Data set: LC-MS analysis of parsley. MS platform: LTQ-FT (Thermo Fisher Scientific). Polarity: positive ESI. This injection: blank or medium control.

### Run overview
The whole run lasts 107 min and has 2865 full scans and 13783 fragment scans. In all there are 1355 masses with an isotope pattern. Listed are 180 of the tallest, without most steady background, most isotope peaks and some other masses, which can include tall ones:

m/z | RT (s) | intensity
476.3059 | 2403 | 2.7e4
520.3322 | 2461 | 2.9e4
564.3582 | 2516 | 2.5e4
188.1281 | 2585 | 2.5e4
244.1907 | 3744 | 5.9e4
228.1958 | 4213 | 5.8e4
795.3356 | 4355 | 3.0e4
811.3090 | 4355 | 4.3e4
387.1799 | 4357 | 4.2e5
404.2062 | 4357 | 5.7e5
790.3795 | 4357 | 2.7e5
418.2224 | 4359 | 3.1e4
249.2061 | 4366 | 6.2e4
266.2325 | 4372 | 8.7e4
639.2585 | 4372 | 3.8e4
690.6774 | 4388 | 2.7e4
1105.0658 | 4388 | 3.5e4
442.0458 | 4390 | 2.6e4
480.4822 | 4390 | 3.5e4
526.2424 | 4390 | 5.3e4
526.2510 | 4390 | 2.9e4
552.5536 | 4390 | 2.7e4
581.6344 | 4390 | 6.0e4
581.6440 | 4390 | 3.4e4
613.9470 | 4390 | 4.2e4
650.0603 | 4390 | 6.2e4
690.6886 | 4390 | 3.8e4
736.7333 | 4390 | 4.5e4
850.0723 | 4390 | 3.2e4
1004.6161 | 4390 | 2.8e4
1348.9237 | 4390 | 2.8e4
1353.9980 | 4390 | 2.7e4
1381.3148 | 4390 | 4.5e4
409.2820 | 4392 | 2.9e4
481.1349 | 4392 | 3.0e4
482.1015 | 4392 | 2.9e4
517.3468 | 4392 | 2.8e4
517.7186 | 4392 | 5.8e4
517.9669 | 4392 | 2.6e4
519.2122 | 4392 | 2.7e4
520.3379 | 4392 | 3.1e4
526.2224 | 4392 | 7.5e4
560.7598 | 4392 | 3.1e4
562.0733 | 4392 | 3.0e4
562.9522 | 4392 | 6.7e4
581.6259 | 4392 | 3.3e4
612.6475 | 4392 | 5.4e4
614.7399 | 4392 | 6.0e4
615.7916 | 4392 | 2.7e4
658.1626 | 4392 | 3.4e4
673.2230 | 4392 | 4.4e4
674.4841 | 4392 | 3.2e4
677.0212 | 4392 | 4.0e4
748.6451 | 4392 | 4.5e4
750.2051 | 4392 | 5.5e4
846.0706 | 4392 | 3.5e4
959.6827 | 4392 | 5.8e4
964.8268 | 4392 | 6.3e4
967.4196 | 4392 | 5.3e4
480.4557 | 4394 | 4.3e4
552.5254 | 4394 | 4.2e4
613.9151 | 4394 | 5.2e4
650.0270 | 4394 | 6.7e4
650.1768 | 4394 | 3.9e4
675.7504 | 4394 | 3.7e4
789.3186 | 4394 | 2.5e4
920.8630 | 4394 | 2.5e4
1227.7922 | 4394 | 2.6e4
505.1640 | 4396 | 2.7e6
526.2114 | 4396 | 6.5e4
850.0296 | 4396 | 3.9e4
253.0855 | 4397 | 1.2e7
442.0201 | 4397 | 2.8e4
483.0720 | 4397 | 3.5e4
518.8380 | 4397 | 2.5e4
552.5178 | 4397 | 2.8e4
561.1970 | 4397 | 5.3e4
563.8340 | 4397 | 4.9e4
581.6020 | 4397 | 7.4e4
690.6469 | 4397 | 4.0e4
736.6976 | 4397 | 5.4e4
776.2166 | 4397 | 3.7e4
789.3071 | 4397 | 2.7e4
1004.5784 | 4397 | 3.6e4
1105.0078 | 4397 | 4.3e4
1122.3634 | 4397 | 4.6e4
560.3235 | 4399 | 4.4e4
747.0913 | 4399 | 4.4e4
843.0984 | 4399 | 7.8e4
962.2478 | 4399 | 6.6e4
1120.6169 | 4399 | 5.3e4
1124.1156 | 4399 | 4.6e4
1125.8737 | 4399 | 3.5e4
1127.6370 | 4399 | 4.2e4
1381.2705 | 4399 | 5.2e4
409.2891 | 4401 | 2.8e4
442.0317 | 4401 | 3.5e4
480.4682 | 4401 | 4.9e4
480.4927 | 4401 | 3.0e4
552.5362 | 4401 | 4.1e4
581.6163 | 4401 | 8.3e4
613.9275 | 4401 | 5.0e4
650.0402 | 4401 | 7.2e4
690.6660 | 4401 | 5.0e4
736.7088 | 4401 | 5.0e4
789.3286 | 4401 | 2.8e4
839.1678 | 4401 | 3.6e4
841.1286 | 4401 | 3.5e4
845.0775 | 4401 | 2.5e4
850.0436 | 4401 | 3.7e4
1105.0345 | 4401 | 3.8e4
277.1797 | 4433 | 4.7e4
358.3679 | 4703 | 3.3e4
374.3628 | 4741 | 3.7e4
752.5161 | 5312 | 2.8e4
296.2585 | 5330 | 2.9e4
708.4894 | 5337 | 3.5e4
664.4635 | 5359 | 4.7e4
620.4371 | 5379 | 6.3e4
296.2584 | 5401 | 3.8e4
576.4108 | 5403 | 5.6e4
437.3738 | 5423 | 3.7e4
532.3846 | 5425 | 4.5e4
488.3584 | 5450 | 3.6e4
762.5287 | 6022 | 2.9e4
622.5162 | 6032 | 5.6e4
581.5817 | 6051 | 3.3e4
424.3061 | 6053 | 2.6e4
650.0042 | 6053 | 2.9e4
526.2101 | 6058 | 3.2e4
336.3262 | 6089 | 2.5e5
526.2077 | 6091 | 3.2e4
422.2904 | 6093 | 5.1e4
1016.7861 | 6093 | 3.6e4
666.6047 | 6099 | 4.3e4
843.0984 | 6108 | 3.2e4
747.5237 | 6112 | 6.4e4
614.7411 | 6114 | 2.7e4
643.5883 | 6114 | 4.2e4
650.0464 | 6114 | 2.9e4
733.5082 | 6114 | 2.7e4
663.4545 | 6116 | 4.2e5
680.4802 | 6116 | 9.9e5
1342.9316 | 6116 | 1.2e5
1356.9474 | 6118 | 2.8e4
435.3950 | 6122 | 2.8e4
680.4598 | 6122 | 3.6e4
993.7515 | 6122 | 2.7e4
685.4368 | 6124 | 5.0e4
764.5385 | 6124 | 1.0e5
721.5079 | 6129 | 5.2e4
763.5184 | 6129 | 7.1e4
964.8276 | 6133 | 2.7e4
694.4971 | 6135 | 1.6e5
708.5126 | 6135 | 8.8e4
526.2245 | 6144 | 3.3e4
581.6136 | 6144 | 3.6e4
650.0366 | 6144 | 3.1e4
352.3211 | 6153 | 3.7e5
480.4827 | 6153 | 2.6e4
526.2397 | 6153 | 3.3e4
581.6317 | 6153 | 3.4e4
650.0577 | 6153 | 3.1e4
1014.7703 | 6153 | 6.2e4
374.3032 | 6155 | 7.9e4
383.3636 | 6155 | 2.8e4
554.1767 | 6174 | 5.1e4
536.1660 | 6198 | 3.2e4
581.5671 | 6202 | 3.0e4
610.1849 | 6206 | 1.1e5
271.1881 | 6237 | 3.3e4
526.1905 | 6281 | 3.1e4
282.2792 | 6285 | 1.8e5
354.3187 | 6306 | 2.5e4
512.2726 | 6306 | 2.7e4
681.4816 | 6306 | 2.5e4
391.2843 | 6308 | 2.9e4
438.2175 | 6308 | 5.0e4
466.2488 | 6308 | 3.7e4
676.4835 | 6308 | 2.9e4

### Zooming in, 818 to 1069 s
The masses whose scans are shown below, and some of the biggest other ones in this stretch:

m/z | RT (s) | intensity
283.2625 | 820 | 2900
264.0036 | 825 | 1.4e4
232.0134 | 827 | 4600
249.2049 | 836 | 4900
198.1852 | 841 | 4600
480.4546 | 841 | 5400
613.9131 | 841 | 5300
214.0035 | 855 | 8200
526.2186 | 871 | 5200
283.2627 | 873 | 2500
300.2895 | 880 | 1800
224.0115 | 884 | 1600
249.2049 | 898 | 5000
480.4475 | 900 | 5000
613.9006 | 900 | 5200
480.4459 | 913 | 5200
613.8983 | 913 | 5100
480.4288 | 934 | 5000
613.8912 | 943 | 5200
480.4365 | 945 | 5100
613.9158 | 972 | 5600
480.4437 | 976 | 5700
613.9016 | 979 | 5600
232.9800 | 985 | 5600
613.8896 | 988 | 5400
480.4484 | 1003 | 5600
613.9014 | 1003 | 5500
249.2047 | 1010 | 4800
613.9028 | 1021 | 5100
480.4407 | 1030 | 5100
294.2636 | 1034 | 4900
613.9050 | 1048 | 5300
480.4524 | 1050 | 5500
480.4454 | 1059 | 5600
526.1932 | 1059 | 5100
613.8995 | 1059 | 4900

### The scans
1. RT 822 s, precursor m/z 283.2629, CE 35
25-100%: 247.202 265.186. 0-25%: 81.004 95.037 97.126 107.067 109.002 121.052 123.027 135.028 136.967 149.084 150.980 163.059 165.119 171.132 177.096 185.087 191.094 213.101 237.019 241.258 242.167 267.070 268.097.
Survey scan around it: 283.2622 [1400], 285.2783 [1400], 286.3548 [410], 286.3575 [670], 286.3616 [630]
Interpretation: Ion formula probably C18H35O2+. Some main peaks are unassigned, so the spectrum may be mixed.

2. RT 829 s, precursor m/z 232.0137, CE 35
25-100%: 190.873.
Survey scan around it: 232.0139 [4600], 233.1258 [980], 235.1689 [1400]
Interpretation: Likely inorganic or metal-containing ion.

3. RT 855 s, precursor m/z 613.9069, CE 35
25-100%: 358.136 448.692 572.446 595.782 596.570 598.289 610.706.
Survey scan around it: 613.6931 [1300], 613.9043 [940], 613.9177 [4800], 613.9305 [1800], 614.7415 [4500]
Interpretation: Likely inorganic or metal-containing ion. The spectrum may be mixed.

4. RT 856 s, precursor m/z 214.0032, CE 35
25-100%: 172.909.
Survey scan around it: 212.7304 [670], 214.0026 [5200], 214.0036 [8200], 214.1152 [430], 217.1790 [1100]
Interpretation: Likely inorganic or metal-containing ion.

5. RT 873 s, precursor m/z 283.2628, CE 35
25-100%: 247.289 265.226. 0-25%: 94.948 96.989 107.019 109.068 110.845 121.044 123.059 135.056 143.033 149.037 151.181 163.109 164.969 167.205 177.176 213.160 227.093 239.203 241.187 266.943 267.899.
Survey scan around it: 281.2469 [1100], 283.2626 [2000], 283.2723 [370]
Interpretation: Ion formula probably C18H35O2+. Some main peaks are unassigned, so the spectrum may be mixed.

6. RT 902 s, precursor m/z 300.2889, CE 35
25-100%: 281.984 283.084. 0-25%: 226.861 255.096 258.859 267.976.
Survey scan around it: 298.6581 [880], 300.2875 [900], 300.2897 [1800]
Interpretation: Ion formula probably C18H38NO2+. Some main peaks are unassigned, so the spectrum may be mixed.

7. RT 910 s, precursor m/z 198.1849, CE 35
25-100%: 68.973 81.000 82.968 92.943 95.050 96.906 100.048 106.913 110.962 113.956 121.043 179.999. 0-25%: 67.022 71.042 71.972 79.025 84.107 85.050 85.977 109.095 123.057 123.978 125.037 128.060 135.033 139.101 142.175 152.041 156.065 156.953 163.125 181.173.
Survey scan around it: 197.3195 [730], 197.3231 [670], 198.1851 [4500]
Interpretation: Ion formula probably C12H24NO+. Some main peaks are unassigned, so the spectrum may be mixed.

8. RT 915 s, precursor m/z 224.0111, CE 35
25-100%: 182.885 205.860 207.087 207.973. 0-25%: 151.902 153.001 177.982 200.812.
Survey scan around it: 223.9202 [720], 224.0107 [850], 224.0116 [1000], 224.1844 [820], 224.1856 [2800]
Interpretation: Likely inorganic or metal-containing ion. The spectrum may be mixed.

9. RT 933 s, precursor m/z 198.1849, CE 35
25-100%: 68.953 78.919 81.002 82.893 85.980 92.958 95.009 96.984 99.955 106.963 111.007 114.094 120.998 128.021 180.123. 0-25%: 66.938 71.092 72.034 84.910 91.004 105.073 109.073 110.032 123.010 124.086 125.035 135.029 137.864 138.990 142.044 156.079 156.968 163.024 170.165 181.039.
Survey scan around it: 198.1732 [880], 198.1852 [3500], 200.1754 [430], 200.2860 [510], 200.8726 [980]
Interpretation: Ion formula probably C12H24NO+. Some main peaks are unassigned, so the spectrum may be mixed.

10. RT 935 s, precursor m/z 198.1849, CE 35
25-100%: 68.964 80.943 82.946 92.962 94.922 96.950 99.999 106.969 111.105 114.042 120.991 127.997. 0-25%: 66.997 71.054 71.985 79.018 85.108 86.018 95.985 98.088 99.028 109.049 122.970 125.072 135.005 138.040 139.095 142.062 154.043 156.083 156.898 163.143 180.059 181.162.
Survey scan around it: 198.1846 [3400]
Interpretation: Ion formula probably C12H24NO+. Some main peaks are unassigned, so the spectrum may be mixed.

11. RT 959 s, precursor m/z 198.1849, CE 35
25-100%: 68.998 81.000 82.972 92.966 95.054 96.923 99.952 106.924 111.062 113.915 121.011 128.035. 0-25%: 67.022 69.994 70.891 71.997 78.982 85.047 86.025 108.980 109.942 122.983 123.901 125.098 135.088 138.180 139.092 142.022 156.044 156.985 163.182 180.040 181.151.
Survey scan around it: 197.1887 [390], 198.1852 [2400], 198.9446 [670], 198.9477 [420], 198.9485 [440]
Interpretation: Ion formula probably C12H24NO+. Some main peaks are unassigned, so the spectrum may be mixed.

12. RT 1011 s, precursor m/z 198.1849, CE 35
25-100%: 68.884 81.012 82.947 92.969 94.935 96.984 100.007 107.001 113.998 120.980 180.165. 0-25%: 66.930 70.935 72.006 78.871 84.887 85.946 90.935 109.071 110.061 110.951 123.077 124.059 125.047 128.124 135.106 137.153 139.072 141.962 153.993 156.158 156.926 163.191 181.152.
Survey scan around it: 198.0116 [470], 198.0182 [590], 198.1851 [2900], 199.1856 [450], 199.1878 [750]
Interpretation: Ion formula probably C12H24NO+. Some main peaks are unassigned, so the spectrum may be mixed.

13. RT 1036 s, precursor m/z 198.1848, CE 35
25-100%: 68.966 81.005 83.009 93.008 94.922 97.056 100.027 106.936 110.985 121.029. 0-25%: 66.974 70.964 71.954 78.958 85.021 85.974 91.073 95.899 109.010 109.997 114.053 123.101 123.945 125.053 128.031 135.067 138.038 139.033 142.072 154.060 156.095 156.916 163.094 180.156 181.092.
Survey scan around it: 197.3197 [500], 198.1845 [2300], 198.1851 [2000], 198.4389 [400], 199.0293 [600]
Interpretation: Ion formula probably C12H24NO+. Some main peaks are unassigned, so the spectrum may be mixed. The spectrum may be mixed.

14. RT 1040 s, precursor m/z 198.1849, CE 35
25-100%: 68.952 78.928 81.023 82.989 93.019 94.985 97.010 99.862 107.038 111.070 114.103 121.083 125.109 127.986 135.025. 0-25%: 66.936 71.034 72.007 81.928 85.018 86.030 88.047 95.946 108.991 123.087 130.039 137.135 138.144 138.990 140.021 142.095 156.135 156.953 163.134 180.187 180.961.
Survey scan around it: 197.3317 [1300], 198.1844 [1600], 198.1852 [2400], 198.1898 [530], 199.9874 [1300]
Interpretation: Ion formula probably C12H24NO+. Some main peaks are unassigned, so the spectrum may be mixed.

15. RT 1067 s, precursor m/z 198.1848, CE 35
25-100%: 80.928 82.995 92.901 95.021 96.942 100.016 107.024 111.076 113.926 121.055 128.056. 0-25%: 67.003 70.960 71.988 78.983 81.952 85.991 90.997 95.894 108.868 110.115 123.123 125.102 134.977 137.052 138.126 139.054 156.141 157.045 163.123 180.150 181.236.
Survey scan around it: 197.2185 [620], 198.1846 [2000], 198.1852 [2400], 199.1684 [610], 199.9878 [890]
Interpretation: Ion formula probably C12H24NO+. Some main peaks are unassigned, so the spectrum may be mixed.

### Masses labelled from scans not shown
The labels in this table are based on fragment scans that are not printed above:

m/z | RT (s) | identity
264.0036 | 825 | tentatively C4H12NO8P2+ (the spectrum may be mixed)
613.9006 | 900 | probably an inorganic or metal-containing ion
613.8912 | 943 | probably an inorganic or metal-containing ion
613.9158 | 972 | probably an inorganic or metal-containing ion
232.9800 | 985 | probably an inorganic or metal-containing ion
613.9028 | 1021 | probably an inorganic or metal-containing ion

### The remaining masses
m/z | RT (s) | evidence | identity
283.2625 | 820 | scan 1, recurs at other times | tentatively C18H35O2+ (the spectrum may be mixed) (perhaps background, or a peak's tail)
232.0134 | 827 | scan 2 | probably an inorganic or metal-containing ion
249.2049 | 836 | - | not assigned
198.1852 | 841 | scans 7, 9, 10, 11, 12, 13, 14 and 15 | tentatively C12H24NO+ (the spectrum may be mixed)
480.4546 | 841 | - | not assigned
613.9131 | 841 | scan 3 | probably an inorganic or metal-containing ion
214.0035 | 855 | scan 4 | probably an inorganic or metal-containing ion
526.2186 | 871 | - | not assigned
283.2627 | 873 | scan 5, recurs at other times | tentatively C18H35O2+ (the spectrum may be mixed) (perhaps background, or a peak's tail)
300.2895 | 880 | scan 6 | tentatively C18H38NO2+ (the spectrum may be mixed)
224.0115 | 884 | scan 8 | probably an inorganic or metal-containing ion
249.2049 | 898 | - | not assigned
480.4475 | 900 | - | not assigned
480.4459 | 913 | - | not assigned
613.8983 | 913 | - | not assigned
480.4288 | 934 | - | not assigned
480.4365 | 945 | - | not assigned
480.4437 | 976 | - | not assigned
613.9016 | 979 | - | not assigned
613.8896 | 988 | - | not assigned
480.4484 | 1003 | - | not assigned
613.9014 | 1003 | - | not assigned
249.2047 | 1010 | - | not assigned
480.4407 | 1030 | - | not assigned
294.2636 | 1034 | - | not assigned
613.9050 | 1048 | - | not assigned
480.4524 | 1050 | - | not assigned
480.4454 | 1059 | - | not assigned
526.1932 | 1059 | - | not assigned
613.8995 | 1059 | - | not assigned